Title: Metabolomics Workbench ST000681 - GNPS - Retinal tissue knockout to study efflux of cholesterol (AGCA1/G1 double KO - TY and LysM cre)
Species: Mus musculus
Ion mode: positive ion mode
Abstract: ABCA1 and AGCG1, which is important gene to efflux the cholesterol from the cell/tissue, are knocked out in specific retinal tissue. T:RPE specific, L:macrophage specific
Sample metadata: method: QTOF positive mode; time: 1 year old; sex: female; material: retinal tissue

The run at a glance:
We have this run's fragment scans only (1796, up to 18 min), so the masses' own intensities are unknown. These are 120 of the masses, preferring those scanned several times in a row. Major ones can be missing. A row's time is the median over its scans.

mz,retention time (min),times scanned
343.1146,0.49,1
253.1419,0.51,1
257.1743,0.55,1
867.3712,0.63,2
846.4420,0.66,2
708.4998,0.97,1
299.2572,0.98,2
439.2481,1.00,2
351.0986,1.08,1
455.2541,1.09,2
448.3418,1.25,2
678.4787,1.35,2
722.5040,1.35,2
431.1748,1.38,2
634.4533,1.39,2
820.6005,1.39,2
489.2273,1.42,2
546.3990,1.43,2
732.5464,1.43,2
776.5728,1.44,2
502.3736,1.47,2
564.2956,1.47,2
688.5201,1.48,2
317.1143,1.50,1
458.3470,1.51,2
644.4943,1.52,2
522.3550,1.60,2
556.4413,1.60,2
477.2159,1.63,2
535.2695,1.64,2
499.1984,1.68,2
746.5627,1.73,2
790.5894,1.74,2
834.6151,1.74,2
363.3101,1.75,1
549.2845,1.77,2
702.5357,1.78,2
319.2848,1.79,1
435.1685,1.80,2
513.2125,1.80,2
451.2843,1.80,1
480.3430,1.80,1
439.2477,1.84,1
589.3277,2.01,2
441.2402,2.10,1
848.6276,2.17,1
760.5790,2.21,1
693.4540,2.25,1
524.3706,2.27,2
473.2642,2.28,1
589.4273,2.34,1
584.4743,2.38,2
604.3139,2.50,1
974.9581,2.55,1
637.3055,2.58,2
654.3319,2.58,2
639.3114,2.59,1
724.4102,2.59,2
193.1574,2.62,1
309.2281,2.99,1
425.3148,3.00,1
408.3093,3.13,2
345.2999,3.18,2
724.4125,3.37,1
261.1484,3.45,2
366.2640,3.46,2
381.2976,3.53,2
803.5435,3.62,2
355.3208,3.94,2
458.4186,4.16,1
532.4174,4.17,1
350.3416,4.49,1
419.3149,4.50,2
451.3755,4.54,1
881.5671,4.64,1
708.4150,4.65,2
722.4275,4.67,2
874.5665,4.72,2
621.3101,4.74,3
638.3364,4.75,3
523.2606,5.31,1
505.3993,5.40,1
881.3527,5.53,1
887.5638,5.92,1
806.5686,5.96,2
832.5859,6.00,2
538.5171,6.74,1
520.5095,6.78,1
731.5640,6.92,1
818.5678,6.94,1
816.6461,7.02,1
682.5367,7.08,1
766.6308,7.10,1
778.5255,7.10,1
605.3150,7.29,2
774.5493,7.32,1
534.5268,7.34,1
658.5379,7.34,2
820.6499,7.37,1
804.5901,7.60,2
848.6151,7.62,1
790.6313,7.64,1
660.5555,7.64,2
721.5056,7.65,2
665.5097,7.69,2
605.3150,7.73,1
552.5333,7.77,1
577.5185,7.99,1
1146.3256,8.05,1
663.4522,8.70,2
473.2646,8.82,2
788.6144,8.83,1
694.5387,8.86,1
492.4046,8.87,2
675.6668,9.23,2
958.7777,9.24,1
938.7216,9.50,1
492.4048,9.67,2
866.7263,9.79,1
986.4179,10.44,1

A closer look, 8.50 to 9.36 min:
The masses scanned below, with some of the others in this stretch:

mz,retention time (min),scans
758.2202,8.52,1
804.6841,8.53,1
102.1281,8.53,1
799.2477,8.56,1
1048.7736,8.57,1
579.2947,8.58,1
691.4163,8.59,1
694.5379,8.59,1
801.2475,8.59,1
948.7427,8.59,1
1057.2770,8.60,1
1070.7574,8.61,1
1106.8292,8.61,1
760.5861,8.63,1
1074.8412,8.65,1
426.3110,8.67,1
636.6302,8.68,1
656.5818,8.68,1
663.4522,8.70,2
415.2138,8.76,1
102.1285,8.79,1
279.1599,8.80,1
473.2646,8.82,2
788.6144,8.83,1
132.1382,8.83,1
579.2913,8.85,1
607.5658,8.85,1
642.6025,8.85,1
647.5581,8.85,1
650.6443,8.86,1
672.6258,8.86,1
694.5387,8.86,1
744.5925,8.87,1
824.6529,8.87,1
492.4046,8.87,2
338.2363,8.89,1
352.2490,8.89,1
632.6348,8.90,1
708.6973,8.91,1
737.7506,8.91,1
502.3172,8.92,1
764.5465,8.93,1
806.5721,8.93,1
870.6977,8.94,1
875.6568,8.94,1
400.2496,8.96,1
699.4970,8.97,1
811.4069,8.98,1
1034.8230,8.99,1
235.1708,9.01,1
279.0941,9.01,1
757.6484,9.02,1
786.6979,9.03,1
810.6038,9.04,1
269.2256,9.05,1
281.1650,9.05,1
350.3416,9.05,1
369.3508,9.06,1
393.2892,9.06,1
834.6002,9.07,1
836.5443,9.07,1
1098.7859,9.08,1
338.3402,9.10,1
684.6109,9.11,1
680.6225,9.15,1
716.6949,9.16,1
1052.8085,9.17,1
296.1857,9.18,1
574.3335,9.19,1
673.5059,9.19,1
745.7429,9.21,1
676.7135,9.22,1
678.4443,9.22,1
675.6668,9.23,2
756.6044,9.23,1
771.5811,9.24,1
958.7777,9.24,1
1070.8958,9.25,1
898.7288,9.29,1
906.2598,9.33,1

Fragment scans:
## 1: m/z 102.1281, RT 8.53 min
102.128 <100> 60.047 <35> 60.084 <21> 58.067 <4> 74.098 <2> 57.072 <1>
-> Tentative composition C6H16N+.

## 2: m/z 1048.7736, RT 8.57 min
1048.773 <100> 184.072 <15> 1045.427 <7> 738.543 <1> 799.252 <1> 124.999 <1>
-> Tentative composition C64H107NO8P+.
Annotated peaks:
  124.999 C2H6O4P+
  184.072 C5H15NO4P+
  1048.773 C64H107NO8P+ (precursor)

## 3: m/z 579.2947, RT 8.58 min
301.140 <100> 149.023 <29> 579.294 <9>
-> Composition C32H44NaO8+; not identified further. This scan alone may not settle the call.
Annotated peaks:
  149.023 C8H5O3+
  301.140 C16H22NaO4+
  579.294 C32H44NaO8+ (precursor)

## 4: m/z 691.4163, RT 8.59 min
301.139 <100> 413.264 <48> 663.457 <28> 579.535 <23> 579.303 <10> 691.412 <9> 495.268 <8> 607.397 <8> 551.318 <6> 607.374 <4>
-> Likely formula C40H60O8 ([M+Na]+, ion C40H60NaO8+).
Chance of each structure for C40H60O8 [M+Na]+:
  CCC(C)C(=O)c1c(O)c(CC=C(C)C)c(O)c(C(CCCCC(C)C)c2c(O)c(CC=C(C)C)c(O)c(C(O)C(C)CC)c2O)c1O (in silico) (0.16)
  other (0.84)
Annotated peaks:
  301.139 C16H22NaO4+
  413.264 C24H38NaO4+
  495.268 C28H40NaO6+ (C12H20O2 lost)
  691.412 C40H60NaO8+ (precursor)

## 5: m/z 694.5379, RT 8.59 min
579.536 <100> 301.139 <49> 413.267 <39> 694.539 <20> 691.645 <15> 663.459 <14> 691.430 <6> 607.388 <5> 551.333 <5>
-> Composition C37H77NO8P+; not identified further.

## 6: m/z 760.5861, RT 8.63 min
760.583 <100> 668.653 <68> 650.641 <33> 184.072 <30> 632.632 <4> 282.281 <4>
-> Tentative composition C42H83NO8P+.

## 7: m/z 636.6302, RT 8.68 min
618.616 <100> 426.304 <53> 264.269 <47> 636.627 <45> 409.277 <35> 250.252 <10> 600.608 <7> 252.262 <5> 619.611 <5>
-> Likely formula C41H81NO3 ([M+H]+, ion C41H82NO3+). This scan alone may not settle the call.
Annotated peaks:
  250.252 C17H32N+
  264.269 C18H34N+
  600.608 C41H78NO+ (2 H2O lost)
  618.616 C41H80NO2+ (H2O lost)
  636.627 C41H82NO3+ (precursor)

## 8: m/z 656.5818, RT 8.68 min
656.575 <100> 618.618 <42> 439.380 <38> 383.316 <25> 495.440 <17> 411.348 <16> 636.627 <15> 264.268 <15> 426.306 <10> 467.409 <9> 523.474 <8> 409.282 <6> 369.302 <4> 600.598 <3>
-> Formula only (level 4): ion C39H78NO6+; adduct uncertain.
Annotated peaks:
  264.268 C18H34N+
  383.316 C23H43O4+
  411.348 C25H47O4+
  467.409 C29H55O4+ (C10H23NO2 lost)
  495.440 C31H59O4+ (C8H19NO2 lost)
  656.575 C39H78NO6+ (precursor)

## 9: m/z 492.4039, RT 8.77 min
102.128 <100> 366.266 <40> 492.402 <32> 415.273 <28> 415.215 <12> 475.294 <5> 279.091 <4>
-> Tentative composition C30H54NO4+. This scan alone may not settle the call.
Annotated peaks:
  102.128 C6H16N+
  492.402 C30H54NO4+ (precursor)

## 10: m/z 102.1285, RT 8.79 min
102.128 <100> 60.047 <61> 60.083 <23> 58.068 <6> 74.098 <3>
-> Tentative composition C6H16N+.

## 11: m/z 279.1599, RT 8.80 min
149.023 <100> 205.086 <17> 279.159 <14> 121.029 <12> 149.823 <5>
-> Likely Dibutyl phthalate, CCCCOC(=O)c1ccccc1C(=O)OCCCC or a close isomer (C16H22O4, [M+H]+).
Annotated peaks:
  121.029 C7H5O2+ (C9H18O2 lost)
  149.023 C8H5O3+ (C8H18O lost)
  205.086 C12H13O3+ (C4H10O lost)
  279.159 C16H23O4+ (precursor)

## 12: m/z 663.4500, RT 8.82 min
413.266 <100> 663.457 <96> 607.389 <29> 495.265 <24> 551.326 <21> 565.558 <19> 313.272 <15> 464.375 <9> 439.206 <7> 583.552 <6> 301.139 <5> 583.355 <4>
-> Tentative composition C42H64O4P+. This scan alone may not settle the call.

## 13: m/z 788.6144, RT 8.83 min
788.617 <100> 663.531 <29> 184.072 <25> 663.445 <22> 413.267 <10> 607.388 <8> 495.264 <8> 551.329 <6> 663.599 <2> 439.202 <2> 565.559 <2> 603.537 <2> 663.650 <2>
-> Fragments are those of a phosphatidylcholine. Mass fits PC 36:1, C44H86NO8P, as [M+H]+. Sum composition; the individual chains are not resolved.
Annotated peaks:
  184.072 C5H15NO4P+
  663.531 C37H76O7P+ (C7H11NO lost)
  788.617 C44H87NO8P+ (precursor)

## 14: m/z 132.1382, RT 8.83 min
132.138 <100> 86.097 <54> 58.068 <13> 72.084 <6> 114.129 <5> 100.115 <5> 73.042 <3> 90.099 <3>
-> Tentative composition C7H18NO+. This spectrum alone may not be enough to confirm it.

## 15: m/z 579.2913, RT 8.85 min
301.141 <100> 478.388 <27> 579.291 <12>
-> Tentative composition C32H44NaO8+.
Annotated peaks:
  301.141 C16H22NaO4+
  579.291 C32H44NaO8+ (precursor)

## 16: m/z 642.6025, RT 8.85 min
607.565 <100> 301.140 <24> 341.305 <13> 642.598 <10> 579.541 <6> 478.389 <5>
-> Tentative composition C39H80NO5+.
Annotated peaks:
  341.305 C21H41O3+
  607.565 C39H75O4+ (H2O + NH3 lost)
  642.598 C39H80NO5+ (precursor)

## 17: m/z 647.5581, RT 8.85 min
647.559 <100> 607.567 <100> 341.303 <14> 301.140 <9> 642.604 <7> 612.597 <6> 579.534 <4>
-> Tentative composition C39H76NaO5+.
Annotated peaks:
  341.303 C21H41O3+
  607.567 C39H75O4+ (HNaO lost)
  647.559 C39H76NaO5+ (precursor)

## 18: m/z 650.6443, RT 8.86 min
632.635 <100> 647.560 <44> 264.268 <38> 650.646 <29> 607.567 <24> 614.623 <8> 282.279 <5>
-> Level 3: Cer 18:1;O2/24:0 | C42H83NO3 | [M+H]+.
Annotated peaks:
  264.268 C18H34N+
  282.279 C18H36NO+
  614.623 C42H80NO+ (2 H2O lost)
  632.635 C42H82NO2+ (H2O lost)
  650.646 C42H84NO3+ (precursor)

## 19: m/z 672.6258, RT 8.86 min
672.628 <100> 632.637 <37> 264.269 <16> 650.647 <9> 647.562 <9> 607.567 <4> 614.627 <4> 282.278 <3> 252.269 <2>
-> Comes out with scan 18, and the two masses fit one molecule, C42H83NO3, as [M+H]+ there and [M+Na]+ here. So this ion is probably C42H83NNaO3+.

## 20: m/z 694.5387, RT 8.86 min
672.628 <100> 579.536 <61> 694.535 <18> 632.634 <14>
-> Composition C37H77NO8P+; not identified further. Much of the strong signal is not assigned to this ion.

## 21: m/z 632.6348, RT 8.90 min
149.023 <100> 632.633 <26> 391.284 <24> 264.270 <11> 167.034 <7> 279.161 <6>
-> Tentative composition C42H82NO2+. This scan alone may not settle the call. Much of the strong signal is not assigned to this ion.

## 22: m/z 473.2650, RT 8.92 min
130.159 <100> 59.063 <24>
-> Tentative composition C27H33N6O2+.
Annotated peaks:
  130.159 C8H20N+

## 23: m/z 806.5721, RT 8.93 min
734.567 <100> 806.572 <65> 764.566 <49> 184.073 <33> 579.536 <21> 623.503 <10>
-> Tentative composition C46H81NO8P+. This scan alone may not settle the call.

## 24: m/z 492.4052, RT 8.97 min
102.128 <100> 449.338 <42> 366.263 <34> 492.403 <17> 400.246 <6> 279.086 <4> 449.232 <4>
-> Tentative composition C30H54NO4+.
Annotated peaks:
  102.128 C6H16N+
  366.263 C21H36NO4+ (C9H18 lost)
  492.403 C30H54NO4+ (precursor)

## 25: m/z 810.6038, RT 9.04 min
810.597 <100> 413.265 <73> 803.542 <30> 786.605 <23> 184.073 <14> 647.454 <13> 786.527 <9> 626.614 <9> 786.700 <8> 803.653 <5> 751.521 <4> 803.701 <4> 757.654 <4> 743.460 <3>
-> Composition C46H85NO8P+; not identified further. This scan alone may not settle the call.

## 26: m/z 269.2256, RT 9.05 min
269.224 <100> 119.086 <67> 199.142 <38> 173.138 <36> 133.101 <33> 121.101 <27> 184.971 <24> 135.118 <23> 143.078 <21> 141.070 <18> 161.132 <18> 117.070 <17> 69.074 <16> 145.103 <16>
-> Tentative composition C20H29+.

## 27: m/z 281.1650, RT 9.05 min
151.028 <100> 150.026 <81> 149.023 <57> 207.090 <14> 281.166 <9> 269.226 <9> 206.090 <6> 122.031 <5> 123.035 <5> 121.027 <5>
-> Tentative composition C16H23O4+. The selected precursor is its M+2 isotope peak.

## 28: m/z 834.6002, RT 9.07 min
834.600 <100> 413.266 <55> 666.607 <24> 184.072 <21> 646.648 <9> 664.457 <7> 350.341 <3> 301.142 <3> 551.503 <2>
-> Likely the lipid PC 40:6 (C48H84NO8P, [M+H]+).
Annotated peaks:
  184.072 C5H15NO4P+
  350.341 C23H44NO+
  551.503 C35H67O4+
  834.600 C48H85NO8P+ (precursor)

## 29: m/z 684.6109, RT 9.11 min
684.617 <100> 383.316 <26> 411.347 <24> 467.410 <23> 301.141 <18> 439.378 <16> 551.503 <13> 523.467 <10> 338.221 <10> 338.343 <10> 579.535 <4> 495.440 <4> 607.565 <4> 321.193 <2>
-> Composition C41H82NO6+; not identified further.
Annotated peaks:
  338.343 C22H44NO+
  383.316 C23H43O4+
  411.347 C25H47O4+
  439.378 C27H51O4+
  467.410 C29H55O4+
  495.440 C31H59O4+ (C10H23NO2 lost)
  551.503 C35H67O4+ (C6H15NO2 lost)
  579.535 C37H71O4+ (C4H11NO2 lost)
  607.565 C39H75O4+ (C2H7NO2 lost)
  684.617 C41H82NO6+ (precursor)

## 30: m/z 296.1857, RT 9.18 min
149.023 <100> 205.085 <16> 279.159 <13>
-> [M+NH4]+ of C16H22O4: Dibutyl phthalate, CCCCOC(=O)c1ccccc1C(=O)OCCCC, or an isomer much like it.
Annotated peaks:
  149.023 C8H5O3+
  279.159 C16H23O4+ (NH3 lost)

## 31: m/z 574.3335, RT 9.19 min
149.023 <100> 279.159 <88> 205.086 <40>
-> Tentatively Dibutyl phthalate, CCCCOC(=O)c1ccccc1C(=O)OCCCC or a related isomer (C16H22O4, [2M+NH4]+). Another ion of the same compound would help confirm this.
Annotated peaks:
  149.023 C8H5O3+
  205.086 C12H13O3+
  279.159 C16H23O4+

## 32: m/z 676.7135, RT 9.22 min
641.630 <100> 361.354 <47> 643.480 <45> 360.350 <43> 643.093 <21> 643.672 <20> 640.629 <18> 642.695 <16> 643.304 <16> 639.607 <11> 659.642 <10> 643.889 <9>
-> Reads as inorganic or metal-containing ion.

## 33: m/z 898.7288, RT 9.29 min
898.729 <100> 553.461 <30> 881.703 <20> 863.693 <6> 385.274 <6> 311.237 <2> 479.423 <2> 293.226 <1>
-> Tentative composition C59H96NO5+.
Annotated peaks:
  293.226 C22H29+
  311.237 C22H31O+
  385.274 C25H37O3+
  479.423 C34H55O+
  553.461 C37H61O3+
  863.693 C59H91O4+ (H2O + NH3 lost)
  881.703 C59H93O5+ (NH3 lost)
  898.729 C59H96NO5+ (precursor)

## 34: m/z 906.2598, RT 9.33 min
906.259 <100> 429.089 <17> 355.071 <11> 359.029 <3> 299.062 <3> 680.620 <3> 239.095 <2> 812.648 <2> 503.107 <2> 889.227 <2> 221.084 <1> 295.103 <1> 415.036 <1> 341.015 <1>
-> Reads as siloxane background ion.

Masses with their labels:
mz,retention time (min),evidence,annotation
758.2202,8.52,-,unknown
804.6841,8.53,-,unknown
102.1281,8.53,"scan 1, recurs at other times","tentatively C6H16N+ (perhaps background, or a peak's tail)"
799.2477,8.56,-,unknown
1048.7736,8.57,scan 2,tentatively C64H107NO8P+
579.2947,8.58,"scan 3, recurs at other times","probably C32H44NaO8+ (perhaps background, or a peak's tail)"
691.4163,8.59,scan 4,probably C40H60O8 [M+Na]+
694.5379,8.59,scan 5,probably C37H77NO8P+
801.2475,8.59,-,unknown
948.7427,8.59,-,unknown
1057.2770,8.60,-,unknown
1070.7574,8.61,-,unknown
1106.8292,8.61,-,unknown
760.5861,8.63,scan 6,tentatively C42H83NO8P+
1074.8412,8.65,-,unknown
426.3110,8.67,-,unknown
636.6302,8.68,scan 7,probably C41H81NO3 [M+H]+
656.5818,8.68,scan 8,C39H78NO6+
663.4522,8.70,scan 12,tentatively C42H64O4P+
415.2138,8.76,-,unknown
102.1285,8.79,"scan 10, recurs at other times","tentatively C6H16N+ (perhaps background, or a peak's tail)"
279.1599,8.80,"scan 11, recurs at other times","likely Dibutyl phthalate or an isomer, C16H22O4 [M+H]+, usually a lab contaminant (perhaps background, or a peak's tail)"
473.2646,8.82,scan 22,tentatively C27H33N6O2+
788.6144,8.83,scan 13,"PC 36:1, C44H86NO8P [M+H]+"
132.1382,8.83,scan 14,tentatively C7H18NO+
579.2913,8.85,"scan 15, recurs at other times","tentatively C32H44NaO8+ (perhaps background, or a peak's tail)"
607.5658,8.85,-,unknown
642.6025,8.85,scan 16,tentatively C39H80NO5+
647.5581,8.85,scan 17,tentatively C39H76NaO5+
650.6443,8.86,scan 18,"Cer 18:1;O2/24:0, C42H83NO3 [M+H]+"
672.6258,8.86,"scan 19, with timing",probably [M+Na]+ of the molecule that gives 650.6443 (Cer 18:1;O2/24:0)
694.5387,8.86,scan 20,probably C37H77NO8P+ (the spectrum may be mixed)
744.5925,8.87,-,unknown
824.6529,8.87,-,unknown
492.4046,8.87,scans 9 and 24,tentatively C30H54NO4+
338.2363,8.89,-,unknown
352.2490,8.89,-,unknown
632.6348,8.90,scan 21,tentatively C42H82NO2+ (the spectrum may be mixed)
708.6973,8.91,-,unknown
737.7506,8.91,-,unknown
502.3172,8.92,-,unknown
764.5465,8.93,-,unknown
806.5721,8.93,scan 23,tentatively C46H81NO8P+
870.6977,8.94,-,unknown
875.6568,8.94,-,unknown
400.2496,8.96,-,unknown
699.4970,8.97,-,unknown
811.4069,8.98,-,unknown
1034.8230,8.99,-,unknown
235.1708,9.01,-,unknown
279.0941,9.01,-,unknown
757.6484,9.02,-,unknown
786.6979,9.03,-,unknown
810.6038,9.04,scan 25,probably C46H85NO8P+
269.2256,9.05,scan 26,tentatively C20H29+
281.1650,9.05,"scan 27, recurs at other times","perhaps an isotope peak of C16H23O4+ (perhaps background, or a peak's tail)"
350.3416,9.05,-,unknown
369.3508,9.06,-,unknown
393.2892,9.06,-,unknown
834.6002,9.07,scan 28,"likely PC 40:6, C48H84NO8P [M+H]+"
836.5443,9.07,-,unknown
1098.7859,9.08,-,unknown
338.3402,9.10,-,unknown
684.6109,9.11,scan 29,C41H82NO6+
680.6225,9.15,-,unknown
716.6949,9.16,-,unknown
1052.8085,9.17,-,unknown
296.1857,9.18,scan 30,"Dibutyl phthalate or an isomer, C16H22O4 [M+NH4]+, usually a lab contaminant"
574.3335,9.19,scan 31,"tentatively Dibutyl phthalate or an isomer, C16H22O4 [2M+NH4]+, usually a lab contaminant"
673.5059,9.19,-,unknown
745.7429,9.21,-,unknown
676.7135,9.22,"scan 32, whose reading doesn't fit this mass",unknown
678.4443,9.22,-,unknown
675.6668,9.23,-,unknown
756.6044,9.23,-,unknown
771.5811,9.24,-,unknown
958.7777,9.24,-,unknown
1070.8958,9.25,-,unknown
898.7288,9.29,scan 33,tentatively C59H96NO5+
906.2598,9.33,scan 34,probably a siloxane background ion

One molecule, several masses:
- At 8.86 min, 2 masses probably come from one molecule, Cer 18:1;O2/24:0 (C42H83NO3): 650.6443 [M+H]+ and 672.6258 [M+Na]+.